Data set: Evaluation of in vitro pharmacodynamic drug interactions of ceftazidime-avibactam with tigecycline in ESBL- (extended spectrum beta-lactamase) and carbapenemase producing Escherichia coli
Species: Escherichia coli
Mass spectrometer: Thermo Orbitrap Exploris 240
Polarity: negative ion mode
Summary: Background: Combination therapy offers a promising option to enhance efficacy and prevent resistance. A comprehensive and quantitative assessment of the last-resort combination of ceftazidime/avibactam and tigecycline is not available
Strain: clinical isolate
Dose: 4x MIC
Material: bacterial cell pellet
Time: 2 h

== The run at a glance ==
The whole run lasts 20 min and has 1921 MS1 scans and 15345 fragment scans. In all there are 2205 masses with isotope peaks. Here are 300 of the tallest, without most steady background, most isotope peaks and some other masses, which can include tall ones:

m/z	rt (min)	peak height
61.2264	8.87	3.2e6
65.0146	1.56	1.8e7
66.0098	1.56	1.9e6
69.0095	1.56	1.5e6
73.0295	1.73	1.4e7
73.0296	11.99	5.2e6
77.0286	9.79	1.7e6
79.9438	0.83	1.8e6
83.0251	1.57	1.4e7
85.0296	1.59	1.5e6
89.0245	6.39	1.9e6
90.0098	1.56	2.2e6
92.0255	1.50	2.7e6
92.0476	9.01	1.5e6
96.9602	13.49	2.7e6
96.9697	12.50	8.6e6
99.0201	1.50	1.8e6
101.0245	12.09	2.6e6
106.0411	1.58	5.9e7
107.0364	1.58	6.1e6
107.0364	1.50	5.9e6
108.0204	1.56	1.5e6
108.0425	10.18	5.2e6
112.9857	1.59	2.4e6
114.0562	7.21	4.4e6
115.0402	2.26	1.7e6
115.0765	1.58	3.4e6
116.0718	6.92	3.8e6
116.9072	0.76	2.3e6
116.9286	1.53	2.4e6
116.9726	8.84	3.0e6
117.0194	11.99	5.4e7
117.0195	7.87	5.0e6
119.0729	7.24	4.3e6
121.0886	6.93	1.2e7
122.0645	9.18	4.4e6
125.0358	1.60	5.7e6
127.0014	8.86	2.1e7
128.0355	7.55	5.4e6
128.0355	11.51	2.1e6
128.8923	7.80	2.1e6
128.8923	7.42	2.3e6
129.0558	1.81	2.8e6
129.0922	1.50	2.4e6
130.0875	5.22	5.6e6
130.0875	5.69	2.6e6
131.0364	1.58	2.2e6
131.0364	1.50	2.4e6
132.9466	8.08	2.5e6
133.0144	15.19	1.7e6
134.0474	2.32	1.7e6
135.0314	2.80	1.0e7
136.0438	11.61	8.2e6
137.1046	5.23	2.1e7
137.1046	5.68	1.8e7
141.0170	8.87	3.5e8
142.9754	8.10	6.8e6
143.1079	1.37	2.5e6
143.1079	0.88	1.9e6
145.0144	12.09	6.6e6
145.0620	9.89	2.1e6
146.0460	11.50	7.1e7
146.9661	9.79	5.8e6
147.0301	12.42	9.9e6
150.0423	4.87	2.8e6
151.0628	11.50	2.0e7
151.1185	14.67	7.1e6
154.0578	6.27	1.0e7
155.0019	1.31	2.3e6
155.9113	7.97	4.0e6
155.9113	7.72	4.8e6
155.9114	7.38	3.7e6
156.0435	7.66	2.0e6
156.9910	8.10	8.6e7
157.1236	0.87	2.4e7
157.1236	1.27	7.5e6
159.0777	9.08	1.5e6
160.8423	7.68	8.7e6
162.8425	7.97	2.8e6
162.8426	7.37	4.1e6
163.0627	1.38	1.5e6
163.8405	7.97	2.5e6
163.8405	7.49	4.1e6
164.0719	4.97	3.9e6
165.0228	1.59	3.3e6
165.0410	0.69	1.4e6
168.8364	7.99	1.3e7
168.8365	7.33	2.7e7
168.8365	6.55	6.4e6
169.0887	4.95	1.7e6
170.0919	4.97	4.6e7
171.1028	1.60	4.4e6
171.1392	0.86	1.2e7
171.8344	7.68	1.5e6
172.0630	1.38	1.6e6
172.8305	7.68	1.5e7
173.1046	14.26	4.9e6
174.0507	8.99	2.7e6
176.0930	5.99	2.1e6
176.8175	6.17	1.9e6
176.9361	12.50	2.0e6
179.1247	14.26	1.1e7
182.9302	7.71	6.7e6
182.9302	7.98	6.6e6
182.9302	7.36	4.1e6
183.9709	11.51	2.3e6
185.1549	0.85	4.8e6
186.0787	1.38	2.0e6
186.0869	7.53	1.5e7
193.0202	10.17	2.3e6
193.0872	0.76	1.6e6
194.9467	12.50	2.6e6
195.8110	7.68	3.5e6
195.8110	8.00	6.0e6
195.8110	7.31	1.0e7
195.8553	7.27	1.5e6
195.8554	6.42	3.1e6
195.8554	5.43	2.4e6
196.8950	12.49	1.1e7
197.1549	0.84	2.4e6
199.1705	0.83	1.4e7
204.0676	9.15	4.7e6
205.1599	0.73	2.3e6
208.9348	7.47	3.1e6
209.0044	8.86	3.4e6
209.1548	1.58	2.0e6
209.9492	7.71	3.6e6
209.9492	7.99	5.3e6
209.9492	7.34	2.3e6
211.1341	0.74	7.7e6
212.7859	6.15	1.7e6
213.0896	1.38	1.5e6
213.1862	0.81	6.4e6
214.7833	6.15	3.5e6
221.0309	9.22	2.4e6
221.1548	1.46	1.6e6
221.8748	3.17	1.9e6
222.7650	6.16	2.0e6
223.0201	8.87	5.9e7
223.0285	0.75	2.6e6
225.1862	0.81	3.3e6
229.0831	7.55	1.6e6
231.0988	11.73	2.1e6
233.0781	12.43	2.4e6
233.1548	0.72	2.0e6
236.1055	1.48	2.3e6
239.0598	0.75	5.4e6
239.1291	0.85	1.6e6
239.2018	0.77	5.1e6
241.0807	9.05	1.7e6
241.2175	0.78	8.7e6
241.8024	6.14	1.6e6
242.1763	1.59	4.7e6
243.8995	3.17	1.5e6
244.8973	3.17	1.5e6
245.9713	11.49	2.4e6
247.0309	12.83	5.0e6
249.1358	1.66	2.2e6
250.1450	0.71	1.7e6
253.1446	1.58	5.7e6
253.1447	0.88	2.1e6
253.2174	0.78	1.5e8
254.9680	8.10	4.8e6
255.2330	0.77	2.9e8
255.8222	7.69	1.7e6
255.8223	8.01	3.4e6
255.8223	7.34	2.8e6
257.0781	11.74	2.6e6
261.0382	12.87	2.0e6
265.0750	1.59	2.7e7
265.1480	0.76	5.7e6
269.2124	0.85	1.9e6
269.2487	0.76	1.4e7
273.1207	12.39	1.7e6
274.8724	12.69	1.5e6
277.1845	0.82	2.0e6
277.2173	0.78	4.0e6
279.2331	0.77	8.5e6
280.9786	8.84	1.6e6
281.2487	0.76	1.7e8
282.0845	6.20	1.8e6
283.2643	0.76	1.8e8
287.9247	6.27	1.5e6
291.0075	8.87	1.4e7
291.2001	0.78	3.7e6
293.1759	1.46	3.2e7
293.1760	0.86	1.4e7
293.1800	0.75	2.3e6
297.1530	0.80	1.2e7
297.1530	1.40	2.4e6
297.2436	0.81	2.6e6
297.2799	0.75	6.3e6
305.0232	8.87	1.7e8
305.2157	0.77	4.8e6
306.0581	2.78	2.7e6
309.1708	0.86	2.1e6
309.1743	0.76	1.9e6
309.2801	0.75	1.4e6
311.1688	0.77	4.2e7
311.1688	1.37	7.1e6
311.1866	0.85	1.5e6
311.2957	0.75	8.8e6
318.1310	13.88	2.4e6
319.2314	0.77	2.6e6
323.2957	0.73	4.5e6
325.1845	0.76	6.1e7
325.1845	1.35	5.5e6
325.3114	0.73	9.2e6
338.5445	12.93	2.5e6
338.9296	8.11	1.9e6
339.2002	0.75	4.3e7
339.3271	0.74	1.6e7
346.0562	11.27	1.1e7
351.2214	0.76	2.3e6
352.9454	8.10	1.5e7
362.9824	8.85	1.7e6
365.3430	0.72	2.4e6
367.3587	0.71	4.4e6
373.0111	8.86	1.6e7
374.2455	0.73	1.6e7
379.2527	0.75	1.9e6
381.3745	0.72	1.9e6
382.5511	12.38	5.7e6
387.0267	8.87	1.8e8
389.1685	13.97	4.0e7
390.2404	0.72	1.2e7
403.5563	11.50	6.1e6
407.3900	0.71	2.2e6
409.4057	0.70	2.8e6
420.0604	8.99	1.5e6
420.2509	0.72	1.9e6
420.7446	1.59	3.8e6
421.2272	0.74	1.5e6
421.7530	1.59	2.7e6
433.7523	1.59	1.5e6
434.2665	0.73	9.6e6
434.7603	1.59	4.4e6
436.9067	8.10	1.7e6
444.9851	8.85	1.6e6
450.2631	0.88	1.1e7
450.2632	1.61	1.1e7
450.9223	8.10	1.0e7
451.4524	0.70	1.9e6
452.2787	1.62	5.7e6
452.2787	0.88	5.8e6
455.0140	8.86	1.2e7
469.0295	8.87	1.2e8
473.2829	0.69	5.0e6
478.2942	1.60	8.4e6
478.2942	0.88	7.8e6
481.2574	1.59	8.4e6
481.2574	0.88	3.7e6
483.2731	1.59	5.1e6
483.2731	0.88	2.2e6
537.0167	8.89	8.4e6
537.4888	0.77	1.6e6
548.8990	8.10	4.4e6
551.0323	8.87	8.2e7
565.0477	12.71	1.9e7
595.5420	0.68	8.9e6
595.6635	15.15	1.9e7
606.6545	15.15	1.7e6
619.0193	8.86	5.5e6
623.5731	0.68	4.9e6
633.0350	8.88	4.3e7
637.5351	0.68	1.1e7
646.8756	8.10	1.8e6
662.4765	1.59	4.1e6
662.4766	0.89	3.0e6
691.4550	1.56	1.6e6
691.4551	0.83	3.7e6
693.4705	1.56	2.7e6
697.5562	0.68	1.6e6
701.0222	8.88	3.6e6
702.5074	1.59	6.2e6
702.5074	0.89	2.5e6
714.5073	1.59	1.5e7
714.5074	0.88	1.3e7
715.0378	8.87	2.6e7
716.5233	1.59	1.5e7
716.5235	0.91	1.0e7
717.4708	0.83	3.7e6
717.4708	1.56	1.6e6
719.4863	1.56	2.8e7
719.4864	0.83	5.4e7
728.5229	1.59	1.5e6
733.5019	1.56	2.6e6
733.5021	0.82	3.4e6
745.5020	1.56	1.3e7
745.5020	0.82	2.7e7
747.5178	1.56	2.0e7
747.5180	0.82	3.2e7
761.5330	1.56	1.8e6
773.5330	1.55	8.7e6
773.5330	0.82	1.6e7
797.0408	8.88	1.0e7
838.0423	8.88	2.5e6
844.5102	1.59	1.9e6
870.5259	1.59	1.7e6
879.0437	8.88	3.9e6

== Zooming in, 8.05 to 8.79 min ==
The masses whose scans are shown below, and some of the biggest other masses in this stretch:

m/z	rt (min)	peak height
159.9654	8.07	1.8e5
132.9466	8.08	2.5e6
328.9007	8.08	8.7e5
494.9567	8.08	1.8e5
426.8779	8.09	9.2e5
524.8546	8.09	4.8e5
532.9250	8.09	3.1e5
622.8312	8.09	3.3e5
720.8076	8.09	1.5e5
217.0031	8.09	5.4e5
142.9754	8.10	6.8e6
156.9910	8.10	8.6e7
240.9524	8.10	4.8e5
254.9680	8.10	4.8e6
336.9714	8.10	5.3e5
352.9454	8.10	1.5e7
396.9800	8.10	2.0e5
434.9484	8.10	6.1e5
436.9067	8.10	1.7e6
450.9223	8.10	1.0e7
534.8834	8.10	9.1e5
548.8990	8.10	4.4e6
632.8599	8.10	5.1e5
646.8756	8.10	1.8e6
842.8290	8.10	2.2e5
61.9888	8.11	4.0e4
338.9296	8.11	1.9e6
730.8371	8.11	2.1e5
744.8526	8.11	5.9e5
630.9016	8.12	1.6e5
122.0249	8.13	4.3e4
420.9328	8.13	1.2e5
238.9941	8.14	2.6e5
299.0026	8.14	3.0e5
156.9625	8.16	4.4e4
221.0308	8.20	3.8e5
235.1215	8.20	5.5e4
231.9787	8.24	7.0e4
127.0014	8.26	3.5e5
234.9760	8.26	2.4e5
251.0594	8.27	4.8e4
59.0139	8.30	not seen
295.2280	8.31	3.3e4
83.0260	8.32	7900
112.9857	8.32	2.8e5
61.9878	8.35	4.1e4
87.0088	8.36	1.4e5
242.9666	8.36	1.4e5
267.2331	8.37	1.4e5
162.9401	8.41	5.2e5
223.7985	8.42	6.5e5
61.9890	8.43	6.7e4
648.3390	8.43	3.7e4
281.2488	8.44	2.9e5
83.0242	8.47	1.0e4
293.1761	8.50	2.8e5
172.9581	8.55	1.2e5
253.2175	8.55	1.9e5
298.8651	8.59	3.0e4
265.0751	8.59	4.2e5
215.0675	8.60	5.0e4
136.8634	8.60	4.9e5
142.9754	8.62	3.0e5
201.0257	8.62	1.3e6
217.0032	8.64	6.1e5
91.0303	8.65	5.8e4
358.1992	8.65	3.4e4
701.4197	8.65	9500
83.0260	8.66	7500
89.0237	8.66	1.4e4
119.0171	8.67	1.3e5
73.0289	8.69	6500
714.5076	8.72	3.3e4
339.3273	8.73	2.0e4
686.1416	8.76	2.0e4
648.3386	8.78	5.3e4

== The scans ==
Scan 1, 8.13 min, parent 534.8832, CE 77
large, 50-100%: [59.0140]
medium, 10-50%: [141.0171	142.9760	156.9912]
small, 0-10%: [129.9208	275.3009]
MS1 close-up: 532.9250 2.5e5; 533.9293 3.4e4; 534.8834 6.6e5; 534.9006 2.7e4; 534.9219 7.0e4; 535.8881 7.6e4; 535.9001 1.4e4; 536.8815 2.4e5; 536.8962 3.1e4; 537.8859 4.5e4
Probably not a sample metabolite as such: salt cluster ion, C5H6O14F6P2Na3-.

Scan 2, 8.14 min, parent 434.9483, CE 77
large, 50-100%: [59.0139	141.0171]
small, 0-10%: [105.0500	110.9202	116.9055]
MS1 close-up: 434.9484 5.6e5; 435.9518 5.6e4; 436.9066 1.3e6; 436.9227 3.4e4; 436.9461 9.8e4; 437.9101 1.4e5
Probably not a sample metabolite as such: salt cluster ion, C8H15O12PNaK2-. This scan alone may not settle the call.

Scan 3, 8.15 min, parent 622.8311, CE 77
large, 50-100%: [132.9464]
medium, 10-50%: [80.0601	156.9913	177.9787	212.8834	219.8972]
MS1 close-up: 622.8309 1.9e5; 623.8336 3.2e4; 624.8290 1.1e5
Reads as inorganic or metal-containing ion.

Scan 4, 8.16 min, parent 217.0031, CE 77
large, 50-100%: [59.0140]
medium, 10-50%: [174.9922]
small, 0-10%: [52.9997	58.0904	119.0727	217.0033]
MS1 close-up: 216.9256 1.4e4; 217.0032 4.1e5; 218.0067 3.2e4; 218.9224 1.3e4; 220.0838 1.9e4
Precursor loses C2H2O to 174.9922. Tentative formulas, best first: C4H11O6P2-, score 0.09.

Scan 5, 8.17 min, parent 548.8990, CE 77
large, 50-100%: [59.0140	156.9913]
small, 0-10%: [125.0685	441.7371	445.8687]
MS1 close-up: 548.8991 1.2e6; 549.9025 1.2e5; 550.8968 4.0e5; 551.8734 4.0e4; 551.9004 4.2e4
Probably not a sample metabolite as such: salt cluster ion, C6H12O18P2Na5-. This scan alone may not settle the call.

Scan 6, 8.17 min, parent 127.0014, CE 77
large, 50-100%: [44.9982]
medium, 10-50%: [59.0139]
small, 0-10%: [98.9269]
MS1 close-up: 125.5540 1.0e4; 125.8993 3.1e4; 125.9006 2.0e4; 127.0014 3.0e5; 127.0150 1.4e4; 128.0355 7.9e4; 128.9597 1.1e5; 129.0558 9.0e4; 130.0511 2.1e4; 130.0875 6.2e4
Probably not a sample metabolite as such: salt cluster ion, C3H4O4Na-. This scan alone may not settle the call.

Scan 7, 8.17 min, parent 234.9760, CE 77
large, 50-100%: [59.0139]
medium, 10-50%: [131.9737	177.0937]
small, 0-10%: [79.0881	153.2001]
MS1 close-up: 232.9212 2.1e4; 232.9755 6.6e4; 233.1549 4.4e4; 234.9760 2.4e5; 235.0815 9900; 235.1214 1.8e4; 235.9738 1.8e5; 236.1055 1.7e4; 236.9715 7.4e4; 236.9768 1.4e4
Reads as inorganic or metal-containing ion. This scan alone may not settle the call.

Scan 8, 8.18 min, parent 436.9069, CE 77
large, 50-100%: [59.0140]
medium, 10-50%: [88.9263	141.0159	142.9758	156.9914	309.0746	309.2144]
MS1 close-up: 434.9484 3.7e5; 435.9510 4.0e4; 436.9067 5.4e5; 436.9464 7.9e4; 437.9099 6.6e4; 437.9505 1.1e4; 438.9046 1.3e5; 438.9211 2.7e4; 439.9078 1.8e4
Probably not a sample metabolite as such: salt cluster ion, C5H7O14PNa5-.

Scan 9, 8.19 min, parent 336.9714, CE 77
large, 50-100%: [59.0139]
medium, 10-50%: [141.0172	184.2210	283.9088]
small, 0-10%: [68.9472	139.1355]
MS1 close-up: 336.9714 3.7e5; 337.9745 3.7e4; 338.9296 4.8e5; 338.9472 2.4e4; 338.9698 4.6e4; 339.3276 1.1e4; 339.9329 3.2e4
Probably not a sample metabolite as such: salt cluster ion, C8H12O8NaK2-. This scan alone may not settle the call.

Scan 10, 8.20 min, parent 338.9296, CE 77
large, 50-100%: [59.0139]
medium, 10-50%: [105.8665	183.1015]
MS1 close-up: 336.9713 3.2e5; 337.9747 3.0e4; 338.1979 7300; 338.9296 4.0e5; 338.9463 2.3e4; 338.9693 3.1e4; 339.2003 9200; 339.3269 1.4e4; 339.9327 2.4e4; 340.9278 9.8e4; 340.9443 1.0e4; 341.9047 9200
Probably not a sample metabolite as such: salt cluster ion, C5H10O10PK2-. This scan alone may not settle the call.

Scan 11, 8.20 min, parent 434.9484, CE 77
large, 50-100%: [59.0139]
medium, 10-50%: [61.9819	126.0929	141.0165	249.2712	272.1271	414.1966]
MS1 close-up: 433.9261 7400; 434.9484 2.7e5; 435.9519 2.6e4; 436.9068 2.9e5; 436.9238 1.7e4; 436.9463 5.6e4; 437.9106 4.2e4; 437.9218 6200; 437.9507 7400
Probably not a sample metabolite as such: salt cluster ion, C8H15O12PNaK2-. This scan alone may not settle the call.

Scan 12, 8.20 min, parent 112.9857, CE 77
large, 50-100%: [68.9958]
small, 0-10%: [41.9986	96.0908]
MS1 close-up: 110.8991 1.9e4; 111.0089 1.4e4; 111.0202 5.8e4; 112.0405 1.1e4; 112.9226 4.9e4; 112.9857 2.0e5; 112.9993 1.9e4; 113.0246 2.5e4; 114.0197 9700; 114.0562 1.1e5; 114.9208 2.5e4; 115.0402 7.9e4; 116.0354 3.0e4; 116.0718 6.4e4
Precursor loses CO2 to 68.9958. Tentatively Trifluoroacetic acid, O=C(O)C(F)(F)F (C2HF3O2, [M-H]-).
Ranked candidates for C2HF3O2 [M-H]-:
Trifluoroacetic acid, O=C(O)C(F)(F)F (0.54)
2,2-difluoro-2-hydroxyacetyl fluoride, O=C(F)C(O)(F)F (0.10)
3,3,4-trifluorodioxetane, FC1OOC1(F)F (0.05)
something else (0.31)

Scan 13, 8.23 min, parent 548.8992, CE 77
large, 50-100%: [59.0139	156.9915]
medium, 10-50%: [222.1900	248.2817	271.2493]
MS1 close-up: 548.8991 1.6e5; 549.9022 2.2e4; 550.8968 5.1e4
Probably not a sample metabolite as such: salt cluster ion, C6H8O14F6P2Na3-.

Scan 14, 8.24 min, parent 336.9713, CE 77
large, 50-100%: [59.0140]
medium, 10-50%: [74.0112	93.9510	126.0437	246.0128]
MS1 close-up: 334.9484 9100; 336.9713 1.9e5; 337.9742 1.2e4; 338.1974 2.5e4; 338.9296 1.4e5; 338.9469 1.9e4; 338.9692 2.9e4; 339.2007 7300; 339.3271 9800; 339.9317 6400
Probably not a sample metabolite as such: salt cluster ion, C8H12O8NaK2-. This scan alone may not settle the call.

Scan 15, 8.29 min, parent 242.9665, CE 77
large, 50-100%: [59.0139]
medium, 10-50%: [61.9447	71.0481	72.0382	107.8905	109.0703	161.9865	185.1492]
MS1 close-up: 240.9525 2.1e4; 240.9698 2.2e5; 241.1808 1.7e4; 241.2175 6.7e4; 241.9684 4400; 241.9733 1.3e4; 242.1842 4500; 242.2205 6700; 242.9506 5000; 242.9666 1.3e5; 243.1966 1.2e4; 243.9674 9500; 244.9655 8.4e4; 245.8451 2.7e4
Tentative formulas, best first: C5H8ClN2O3S2-, score 0.08.

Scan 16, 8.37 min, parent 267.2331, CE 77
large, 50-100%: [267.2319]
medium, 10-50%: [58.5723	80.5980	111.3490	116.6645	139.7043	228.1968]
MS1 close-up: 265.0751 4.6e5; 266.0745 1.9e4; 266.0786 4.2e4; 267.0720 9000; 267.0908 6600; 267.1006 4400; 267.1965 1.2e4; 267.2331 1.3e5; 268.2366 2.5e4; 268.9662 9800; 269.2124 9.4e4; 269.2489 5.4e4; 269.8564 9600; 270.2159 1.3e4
Tentative composition C17H31O2-. This scan alone may not settle the call. Much of the strong signal is not assigned to this ion.

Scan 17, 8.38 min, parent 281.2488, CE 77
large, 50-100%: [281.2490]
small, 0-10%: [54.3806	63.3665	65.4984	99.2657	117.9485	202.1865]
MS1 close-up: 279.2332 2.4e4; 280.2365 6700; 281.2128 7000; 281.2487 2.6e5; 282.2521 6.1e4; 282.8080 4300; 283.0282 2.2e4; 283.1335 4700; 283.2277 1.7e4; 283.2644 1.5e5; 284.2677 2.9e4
Ion formula C18H33O2-; adduct and structure open. This scan alone may not settle the call.

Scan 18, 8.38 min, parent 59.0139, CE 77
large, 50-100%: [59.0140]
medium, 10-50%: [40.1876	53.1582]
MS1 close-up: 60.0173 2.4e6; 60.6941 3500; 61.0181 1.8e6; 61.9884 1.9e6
Ion formula C2H3O2-; adduct and structure open. This scan alone may not settle the call.

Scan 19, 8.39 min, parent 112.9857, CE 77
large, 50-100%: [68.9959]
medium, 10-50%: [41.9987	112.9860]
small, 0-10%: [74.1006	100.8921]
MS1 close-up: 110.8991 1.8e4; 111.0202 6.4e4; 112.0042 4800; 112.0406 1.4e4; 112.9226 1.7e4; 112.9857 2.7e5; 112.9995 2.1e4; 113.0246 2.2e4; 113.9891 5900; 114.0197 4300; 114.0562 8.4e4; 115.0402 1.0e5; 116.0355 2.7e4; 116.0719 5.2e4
Precursor loses CO2 to 68.9959. Tentatively Trifluoroacetic acid, O=C(O)C(F)(F)F (C2HF3O2, [M-H]-).
Ranked candidates for C2HF3O2 [M-H]-:
Trifluoroacetic acid, O=C(O)C(F)(F)F (0.54)
2,2-difluoro-2-hydroxyacetyl fluoride, O=C(F)C(O)(F)F (0.10)
difluoromethyl carbonofluoridate, O=C(F)OC(F)F (0.05)
something else (0.31)

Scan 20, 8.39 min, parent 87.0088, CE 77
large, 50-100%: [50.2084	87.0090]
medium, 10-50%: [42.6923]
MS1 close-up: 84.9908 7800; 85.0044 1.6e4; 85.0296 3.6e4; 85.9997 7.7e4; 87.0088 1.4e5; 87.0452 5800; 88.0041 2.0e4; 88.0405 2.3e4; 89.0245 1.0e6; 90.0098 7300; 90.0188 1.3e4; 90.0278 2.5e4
Ion formula C3H3O3-; adduct and structure open. This scan alone may not settle the call. Much of the strong signal is not assigned to this ion.

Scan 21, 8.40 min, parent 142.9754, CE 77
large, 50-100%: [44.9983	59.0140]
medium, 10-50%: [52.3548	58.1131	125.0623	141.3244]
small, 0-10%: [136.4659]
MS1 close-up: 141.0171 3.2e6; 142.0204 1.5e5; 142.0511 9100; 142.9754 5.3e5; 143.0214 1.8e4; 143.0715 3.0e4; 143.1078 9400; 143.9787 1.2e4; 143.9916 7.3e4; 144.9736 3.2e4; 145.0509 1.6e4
Probably not a sample metabolite as such: salt cluster ion, C3H4O4K-.

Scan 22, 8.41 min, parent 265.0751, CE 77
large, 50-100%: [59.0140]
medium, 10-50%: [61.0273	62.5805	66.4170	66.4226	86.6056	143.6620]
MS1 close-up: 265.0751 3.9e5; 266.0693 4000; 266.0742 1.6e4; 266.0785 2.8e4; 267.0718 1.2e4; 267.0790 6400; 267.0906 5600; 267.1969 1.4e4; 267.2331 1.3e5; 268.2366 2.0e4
Tentative composition C10H17O6S-. This scan alone may not settle the call. Much of the strong signal is not assigned to this ion.

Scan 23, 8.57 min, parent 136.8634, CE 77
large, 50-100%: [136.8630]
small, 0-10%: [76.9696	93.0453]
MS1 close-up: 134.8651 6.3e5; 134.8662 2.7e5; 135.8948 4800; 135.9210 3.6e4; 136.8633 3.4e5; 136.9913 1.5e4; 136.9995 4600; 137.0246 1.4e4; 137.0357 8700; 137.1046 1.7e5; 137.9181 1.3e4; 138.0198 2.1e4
Reads as inorganic or metal-containing ion. This scan alone may not settle the call.

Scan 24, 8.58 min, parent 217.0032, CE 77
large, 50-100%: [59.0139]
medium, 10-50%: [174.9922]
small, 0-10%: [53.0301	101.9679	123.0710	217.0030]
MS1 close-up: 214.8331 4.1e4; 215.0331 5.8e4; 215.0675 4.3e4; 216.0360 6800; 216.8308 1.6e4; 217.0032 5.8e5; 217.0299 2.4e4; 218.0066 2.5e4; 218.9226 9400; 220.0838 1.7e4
Precursor loses C2H2O to 174.9922. Tentative formulas, best first: C4H11O6P2-, score 0.15.

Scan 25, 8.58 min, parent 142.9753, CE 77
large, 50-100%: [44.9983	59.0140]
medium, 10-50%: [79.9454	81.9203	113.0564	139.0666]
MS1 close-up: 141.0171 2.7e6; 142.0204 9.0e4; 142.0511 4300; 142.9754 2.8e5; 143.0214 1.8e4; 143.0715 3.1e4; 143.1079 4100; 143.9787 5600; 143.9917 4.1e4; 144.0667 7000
Probably not a sample metabolite as such: salt cluster ion, C3H4O4K-. This scan alone may not settle the call.

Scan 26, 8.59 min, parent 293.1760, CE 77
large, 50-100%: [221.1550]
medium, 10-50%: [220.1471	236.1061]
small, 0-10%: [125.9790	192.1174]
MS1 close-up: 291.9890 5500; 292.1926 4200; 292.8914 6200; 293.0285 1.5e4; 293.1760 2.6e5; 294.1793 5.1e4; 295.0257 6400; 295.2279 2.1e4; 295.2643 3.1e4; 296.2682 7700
Tentative formulas, best first: C17H25O4-, score 0.89. The first would be C15H22O2 as [M+CH3COO]-. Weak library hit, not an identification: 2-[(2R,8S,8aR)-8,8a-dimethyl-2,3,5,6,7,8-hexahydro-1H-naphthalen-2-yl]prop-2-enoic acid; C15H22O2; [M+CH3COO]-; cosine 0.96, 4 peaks.

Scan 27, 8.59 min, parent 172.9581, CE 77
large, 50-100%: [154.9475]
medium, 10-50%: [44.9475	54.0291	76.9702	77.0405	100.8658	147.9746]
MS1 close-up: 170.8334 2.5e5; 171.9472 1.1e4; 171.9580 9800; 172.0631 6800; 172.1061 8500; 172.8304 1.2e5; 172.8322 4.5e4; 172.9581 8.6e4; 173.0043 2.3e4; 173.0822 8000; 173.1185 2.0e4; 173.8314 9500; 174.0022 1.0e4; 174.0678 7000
Reads as inorganic or metal-containing ion. The spectrum may be mixed.

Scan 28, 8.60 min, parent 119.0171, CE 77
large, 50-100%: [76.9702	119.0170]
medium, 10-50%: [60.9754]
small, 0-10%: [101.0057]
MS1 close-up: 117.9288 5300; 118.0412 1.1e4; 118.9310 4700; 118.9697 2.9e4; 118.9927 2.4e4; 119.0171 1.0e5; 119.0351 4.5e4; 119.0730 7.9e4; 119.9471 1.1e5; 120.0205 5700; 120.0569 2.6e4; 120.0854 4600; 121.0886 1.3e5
Precursor loses C3H6 to 76.9702. Tentative composition C4H7O2S-. Class: Sulfonyls. The spectrum may be mixed.

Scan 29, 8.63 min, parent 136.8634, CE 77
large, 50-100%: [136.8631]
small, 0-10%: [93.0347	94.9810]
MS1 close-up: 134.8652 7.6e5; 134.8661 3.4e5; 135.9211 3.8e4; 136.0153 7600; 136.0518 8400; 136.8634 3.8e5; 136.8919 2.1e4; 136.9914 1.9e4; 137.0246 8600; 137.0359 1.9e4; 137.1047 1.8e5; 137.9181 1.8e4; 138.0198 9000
Reads as inorganic or metal-containing ion. This scan alone may not settle the call.

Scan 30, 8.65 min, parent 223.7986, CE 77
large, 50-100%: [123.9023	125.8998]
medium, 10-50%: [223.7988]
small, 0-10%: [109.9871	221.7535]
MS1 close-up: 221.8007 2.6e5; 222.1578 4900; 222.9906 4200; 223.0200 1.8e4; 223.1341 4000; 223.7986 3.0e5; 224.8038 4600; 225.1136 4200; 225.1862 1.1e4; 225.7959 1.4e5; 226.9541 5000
Reads as inorganic or metal-containing ion.

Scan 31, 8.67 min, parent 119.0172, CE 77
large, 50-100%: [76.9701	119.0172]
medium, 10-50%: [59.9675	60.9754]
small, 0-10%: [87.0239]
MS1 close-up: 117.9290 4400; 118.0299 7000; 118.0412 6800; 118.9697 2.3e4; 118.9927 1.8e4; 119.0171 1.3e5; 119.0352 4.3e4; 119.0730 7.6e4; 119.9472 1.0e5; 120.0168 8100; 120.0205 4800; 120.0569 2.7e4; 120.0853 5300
Precursor loses C3H6 to 76.9701. Tentative composition C4H7O2S-. The spectrum may be mixed.

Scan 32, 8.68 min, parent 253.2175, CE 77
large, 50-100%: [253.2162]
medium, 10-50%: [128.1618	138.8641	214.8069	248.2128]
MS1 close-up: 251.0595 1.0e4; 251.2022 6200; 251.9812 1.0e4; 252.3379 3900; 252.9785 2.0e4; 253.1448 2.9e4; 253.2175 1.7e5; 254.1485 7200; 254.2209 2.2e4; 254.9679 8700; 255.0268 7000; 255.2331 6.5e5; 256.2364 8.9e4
Ion formula C16H29O2-; adduct and structure open.

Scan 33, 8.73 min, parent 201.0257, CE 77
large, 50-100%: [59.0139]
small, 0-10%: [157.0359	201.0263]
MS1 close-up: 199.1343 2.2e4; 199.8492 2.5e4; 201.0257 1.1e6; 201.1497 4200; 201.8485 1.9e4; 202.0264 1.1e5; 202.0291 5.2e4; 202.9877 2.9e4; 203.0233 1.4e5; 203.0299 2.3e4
Tentative formulas, best first: C5H13O4S2-, score 0.18.

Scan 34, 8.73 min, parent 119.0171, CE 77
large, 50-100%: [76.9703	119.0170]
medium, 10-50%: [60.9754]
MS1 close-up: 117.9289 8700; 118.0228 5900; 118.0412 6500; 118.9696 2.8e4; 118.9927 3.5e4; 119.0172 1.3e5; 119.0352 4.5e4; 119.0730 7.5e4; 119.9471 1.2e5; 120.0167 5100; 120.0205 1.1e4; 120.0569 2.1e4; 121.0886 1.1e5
Precursor loses C3H6 to 76.9703. Fragments: 76.9703 CHO2S-, 60.9754 CHOS-. Tentative composition C4H7O2S-. Class: Sulfonyls. The spectrum may be mixed.

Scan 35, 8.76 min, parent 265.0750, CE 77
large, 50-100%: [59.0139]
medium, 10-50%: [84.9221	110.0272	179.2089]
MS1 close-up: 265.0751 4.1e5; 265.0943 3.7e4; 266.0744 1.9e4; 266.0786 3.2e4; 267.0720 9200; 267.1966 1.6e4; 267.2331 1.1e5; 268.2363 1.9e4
Ion C10H17O6S-, likely [M-H]- of C10H18O6S; structure open. This scan alone may not settle the call.

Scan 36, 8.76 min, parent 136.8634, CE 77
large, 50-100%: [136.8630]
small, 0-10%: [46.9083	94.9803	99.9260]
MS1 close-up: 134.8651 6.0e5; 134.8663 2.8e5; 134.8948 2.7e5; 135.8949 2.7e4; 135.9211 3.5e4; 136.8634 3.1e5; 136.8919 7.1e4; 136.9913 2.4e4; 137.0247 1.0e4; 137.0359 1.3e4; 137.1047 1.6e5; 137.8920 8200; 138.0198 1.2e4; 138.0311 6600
Reads as inorganic or metal-containing ion. This scan alone may not settle the call.

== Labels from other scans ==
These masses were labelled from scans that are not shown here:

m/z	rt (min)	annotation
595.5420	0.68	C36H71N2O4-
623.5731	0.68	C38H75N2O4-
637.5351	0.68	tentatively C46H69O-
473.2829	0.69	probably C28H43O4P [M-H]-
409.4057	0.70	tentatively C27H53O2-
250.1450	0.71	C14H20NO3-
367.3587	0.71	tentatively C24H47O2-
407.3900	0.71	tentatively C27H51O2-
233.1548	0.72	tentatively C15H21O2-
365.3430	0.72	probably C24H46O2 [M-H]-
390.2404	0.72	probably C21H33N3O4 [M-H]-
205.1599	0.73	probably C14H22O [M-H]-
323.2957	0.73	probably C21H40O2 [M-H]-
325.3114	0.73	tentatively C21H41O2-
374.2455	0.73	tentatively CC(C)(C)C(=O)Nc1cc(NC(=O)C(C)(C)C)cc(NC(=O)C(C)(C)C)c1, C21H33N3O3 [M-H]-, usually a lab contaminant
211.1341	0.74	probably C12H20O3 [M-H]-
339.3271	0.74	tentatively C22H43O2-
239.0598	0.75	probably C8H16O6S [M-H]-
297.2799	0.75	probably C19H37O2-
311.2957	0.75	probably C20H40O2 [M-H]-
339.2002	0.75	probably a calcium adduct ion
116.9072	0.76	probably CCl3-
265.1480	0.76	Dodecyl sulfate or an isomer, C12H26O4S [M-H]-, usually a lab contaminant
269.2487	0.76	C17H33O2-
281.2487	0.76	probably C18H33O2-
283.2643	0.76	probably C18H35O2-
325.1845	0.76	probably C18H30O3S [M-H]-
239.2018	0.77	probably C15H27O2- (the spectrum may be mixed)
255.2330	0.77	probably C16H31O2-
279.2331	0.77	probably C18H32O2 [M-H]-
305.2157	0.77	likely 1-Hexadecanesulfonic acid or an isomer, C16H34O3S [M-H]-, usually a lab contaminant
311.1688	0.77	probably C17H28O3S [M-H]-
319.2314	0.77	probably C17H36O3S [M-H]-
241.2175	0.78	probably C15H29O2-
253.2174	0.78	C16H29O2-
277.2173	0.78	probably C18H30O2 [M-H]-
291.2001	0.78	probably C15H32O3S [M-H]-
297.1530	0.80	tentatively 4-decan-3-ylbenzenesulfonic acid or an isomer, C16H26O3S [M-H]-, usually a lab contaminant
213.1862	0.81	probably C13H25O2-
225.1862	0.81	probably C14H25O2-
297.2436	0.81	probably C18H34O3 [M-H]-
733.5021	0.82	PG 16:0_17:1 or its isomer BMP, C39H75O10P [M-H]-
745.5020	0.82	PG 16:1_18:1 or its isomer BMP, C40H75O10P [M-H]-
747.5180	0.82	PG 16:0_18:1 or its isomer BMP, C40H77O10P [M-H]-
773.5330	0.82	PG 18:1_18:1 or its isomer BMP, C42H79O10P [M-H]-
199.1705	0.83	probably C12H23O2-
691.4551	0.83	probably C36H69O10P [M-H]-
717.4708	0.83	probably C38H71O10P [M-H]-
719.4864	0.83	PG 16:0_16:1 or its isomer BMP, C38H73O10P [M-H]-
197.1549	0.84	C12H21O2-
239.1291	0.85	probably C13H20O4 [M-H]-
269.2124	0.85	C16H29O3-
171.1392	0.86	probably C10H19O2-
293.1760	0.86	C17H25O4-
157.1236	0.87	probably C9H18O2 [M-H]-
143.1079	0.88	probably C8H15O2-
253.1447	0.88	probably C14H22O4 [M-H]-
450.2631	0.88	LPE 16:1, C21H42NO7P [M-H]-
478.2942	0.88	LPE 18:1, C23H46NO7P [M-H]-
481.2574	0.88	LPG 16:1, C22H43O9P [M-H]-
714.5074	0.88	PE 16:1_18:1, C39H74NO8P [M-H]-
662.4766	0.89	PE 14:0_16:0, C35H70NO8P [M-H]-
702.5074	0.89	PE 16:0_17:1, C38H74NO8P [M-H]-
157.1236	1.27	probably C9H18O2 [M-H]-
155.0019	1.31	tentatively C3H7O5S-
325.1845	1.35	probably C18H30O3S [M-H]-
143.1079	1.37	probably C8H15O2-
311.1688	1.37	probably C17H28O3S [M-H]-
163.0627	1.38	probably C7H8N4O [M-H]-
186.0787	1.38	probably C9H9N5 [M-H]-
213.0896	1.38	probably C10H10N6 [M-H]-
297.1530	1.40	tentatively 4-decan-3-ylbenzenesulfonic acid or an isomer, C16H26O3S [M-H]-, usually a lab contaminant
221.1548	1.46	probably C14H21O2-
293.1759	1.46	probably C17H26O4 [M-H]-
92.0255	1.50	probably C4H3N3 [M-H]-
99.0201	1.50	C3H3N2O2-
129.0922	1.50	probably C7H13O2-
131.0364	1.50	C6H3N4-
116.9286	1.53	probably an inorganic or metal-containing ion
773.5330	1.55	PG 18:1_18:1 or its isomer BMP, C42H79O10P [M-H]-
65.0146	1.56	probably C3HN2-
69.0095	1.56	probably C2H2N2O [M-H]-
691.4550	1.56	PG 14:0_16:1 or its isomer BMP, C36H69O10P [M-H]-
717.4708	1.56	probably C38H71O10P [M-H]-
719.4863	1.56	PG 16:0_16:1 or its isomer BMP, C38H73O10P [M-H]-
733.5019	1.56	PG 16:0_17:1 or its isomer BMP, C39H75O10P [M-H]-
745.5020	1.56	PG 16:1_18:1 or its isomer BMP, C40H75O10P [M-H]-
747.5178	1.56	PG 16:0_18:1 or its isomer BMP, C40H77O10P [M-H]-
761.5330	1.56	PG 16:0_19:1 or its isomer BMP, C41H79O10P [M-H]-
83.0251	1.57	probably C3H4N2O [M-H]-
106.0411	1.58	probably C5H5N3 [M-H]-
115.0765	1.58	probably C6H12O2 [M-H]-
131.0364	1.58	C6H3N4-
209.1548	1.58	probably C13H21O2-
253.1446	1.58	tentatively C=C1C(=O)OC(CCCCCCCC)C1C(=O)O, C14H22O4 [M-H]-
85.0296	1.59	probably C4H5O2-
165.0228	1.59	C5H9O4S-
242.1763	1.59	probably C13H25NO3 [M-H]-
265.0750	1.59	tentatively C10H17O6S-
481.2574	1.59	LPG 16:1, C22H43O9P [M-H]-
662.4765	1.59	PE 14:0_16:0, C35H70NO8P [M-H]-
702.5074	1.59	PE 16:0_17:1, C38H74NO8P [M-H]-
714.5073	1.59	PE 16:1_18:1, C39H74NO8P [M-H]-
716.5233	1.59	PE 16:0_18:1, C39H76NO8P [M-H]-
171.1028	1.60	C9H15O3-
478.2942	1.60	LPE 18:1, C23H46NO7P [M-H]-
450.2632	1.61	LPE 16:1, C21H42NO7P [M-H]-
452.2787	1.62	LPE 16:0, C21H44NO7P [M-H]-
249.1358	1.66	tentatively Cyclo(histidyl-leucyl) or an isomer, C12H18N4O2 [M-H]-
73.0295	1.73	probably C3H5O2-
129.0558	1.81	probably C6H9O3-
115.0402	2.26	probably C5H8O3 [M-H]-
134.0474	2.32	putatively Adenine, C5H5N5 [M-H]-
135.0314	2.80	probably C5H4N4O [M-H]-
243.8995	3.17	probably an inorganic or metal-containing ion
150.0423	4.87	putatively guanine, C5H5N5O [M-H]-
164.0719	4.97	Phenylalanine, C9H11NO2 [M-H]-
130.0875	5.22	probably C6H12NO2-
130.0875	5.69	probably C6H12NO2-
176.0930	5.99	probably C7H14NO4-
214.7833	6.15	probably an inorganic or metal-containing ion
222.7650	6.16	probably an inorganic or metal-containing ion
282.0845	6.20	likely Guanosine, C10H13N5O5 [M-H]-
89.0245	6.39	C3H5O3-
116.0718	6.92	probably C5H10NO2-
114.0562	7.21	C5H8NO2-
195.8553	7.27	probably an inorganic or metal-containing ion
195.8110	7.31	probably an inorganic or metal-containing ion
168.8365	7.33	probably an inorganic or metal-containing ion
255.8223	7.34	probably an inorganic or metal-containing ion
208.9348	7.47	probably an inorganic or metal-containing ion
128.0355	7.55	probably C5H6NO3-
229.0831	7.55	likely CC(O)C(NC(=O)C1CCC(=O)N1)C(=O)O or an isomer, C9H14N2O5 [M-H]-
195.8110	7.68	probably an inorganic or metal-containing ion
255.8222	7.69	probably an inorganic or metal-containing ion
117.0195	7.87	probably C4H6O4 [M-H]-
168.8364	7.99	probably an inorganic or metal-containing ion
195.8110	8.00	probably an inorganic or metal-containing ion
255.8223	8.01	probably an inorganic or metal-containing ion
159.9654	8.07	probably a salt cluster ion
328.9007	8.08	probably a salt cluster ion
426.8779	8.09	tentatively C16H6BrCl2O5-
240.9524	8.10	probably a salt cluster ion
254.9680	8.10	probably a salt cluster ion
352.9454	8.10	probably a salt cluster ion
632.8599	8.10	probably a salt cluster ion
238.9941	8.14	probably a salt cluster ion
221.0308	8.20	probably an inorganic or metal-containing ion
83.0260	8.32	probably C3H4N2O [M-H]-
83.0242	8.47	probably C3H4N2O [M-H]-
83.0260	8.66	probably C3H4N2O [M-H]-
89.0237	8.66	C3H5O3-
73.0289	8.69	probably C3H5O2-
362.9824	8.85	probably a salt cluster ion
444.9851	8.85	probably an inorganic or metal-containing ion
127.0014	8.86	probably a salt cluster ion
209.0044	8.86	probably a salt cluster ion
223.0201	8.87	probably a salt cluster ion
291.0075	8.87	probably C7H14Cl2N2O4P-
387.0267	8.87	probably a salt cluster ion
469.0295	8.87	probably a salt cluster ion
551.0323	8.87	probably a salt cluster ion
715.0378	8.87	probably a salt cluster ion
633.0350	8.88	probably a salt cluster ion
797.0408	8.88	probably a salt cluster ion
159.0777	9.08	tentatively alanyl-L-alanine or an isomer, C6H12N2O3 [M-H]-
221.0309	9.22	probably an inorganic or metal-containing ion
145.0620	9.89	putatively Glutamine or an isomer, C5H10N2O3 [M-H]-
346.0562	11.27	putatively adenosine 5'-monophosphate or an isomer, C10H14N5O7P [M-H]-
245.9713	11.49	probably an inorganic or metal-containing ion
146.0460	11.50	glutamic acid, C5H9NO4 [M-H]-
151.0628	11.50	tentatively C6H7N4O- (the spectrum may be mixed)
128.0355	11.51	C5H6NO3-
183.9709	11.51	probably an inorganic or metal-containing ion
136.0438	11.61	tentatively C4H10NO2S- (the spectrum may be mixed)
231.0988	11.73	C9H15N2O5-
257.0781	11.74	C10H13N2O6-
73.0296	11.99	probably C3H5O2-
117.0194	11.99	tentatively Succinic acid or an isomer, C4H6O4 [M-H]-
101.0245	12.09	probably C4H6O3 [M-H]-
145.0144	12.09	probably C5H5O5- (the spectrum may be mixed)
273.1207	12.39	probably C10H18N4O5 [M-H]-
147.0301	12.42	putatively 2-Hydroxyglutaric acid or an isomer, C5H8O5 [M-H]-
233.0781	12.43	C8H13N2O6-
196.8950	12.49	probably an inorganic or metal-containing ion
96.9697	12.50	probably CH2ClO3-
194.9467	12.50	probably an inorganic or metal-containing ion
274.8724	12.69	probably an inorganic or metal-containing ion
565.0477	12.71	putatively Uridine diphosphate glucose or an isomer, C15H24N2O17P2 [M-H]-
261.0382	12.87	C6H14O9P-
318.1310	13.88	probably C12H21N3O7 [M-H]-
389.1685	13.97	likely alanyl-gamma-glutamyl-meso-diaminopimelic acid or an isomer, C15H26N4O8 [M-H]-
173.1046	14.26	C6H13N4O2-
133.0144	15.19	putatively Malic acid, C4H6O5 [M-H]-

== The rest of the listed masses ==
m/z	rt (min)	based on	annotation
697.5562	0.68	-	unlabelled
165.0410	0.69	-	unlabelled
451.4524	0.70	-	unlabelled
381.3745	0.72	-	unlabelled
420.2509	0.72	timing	probably [M+HCOO]- of the molecule that gives 374.2455 (C21H33N3O3), usually a lab contaminant
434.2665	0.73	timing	probably [M+CH3COO]- of the molecule that gives 374.2455 (C21H33N3O3), usually a lab contaminant
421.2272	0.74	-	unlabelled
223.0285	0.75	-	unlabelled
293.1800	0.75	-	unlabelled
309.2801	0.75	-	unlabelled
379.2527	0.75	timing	probably [M+CH3COO]- of the molecule that gives 319.2314 (C17H36O3S)
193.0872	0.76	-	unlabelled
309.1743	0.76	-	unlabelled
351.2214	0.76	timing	probably [M+HCOO]- of the molecule that gives 305.2157 (likely 1-Hexadecanesulfonic acid or an isomer), usually a lab contaminant
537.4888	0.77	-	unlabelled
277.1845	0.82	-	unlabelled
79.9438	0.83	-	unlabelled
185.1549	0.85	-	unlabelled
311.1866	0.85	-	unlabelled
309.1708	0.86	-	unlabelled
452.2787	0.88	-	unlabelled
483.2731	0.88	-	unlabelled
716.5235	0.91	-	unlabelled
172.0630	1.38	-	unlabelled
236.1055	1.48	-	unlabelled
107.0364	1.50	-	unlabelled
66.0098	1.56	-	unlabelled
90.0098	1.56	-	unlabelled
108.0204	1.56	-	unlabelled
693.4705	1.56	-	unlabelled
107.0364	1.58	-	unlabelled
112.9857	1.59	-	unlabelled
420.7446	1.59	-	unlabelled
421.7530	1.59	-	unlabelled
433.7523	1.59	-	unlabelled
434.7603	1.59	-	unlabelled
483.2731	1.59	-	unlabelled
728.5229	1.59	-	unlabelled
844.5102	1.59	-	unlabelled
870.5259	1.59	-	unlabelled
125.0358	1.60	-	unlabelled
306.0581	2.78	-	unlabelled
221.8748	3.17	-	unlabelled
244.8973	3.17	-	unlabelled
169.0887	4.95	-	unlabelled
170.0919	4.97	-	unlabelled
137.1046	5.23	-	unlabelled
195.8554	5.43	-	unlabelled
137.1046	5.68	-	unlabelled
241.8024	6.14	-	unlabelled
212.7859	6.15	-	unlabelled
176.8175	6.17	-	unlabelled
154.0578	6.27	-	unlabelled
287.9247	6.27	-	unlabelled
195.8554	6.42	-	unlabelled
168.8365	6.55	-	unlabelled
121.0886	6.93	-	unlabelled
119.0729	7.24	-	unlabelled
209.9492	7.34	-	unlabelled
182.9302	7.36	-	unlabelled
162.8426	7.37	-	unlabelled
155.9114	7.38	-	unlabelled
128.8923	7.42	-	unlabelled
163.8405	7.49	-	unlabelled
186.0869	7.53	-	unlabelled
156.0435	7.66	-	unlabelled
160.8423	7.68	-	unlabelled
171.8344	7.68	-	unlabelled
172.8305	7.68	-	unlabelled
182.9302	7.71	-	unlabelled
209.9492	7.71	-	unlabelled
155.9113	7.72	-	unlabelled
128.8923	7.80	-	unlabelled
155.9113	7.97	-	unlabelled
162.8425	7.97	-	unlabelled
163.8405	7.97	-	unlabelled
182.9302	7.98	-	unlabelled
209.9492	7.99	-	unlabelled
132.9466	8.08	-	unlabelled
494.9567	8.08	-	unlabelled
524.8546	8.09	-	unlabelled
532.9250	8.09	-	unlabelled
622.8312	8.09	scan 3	probably an inorganic or metal-containing ion
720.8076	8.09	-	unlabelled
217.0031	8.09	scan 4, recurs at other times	unlabelled (perhaps background, or a peak's tail)
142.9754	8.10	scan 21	probably a salt cluster ion
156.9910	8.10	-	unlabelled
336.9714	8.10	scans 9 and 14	probably a salt cluster ion
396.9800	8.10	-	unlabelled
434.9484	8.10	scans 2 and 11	probably a salt cluster ion
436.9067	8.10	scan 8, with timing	probably [M+HCOO]- of the molecule that gives 426.8779 (tentatively C16H6BrClO5)
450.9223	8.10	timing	probably [M+CH3COO]- of the molecule that gives 426.8779 (tentatively C16H6BrClO5)
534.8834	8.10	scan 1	probably a salt cluster ion
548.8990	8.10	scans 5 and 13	probably a salt cluster ion
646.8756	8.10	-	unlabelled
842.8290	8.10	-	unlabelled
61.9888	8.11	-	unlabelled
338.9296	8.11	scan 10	probably a salt cluster ion
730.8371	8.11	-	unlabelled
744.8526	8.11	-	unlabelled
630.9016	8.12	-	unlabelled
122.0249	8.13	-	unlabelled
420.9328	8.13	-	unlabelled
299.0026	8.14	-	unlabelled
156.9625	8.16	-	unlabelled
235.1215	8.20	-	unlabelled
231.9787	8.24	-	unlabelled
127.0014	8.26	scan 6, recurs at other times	probably a salt cluster ion (perhaps background, or a peak's tail)
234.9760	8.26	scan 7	probably an inorganic or metal-containing ion
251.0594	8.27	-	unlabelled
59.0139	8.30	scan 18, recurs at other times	probably C2H3O2- (not in the survey scan, so doubtful) (perhaps background, or a peak's tail)
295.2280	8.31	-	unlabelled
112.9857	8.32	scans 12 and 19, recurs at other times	tentatively Trifluoroacetic acid, C2HF3O2 [M-H]-, usually a lab contaminant (perhaps background, or a peak's tail)
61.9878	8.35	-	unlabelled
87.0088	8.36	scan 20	probably C3H3O3- (the spectrum may be mixed)
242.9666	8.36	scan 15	unlabelled
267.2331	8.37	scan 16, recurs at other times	tentatively C17H31O2- (the spectrum may be mixed) (perhaps background, or a peak's tail)
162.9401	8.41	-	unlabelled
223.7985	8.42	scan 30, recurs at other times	probably an inorganic or metal-containing ion (perhaps background, or a peak's tail)
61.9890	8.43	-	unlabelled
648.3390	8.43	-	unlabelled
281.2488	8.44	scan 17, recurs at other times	probably C18H33O2- (perhaps background, or a peak's tail)
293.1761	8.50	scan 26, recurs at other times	unlabelled (perhaps background, or a peak's tail)
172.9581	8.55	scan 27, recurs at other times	probably an inorganic or metal-containing ion (perhaps background, or a peak's tail)
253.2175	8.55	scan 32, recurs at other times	probably C16H29O2- (perhaps background, or a peak's tail)
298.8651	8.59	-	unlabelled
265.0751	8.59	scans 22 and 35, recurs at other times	probably C10H18O6S [M-H]- (perhaps background, or a peak's tail)
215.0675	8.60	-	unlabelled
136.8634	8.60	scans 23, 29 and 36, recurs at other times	probably an inorganic or metal-containing ion (perhaps background, or a peak's tail)
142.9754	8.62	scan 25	probably a salt cluster ion
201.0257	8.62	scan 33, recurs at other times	unlabelled (perhaps background, or a peak's tail)
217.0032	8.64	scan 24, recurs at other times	unlabelled (perhaps background, or a peak's tail)
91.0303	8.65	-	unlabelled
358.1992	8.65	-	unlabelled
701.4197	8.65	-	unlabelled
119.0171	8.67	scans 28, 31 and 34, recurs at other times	tentatively C4H7O2S- (the spectrum may be mixed) (perhaps background, or a peak's tail)
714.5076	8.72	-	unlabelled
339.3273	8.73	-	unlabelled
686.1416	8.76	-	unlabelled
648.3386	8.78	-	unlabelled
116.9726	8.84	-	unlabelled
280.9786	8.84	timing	probably [M+Cl]- of the molecule that gives 291.0075 (C6H13Cl2N2O2P)
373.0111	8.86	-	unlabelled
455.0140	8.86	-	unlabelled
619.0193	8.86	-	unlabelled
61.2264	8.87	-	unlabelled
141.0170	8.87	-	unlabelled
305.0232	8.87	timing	probably [M+CH3COO]- of the molecule that gives 291.0075 (C6H13Cl2N2O2P)
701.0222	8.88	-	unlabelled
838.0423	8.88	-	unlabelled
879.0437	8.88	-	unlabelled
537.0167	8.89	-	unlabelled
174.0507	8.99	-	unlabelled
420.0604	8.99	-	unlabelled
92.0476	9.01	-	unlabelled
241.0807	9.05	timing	probably [M-H+CH3COONa]- of the molecule that gives 159.0777 (tentatively alanyl-L-alanine or an isomer)
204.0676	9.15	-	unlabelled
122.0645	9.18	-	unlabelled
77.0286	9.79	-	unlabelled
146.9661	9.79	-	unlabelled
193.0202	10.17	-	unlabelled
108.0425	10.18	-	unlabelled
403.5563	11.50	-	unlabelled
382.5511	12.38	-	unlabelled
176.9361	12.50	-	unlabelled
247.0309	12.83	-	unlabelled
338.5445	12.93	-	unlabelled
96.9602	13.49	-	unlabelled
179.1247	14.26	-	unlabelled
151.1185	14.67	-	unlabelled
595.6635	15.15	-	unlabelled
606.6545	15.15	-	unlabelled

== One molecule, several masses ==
- At 0.73 min, 3 masses probably come from one molecule, tentatively CC(C)(C)C(=O)Nc1cc(NC(=O)C(C)(C)C)cc(NC(=O)C(C)(C)C)c1 (C21H33N3O3), usually a lab contaminant: 374.2455 [M-H]-, 420.2509 [M+HCOO]- and 434.2665 [M+CH3COO]-.
- At 0.77 min, 2 masses probably come from one molecule, likely 1-Hexadecanesulfonic acid or an isomer (C16H34O3S), usually a lab contaminant: 305.2157 [M-H]- and 351.2214 [M+HCOO]-.
- At 0.77 min, 2 masses probably come from one molecule, C17H36O3S: 319.2314 [M-H]- and 379.2527 [M+CH3COO]-.
- At 8.09 min, 3 masses probably come from one molecule, C16H6BrClO5: 426.8779 [M+Cl]-, 436.9067 [M+HCOO]- and 450.9223 [M+CH3COO]-.
- At 8.87 min, 3 masses probably come from one molecule, C6H13Cl2N2O2P: 291.0075 [M+HCOO]-, 305.0232 [M+CH3COO]- and 280.9786 [M+Cl]-.
- At 9.08 min, 2 masses probably come from one molecule, tentatively alanyl-L-alanine or an isomer (C6H12N2O3): 159.0777 [M-H]- and 241.0807 [M-H+CH3COONa]-.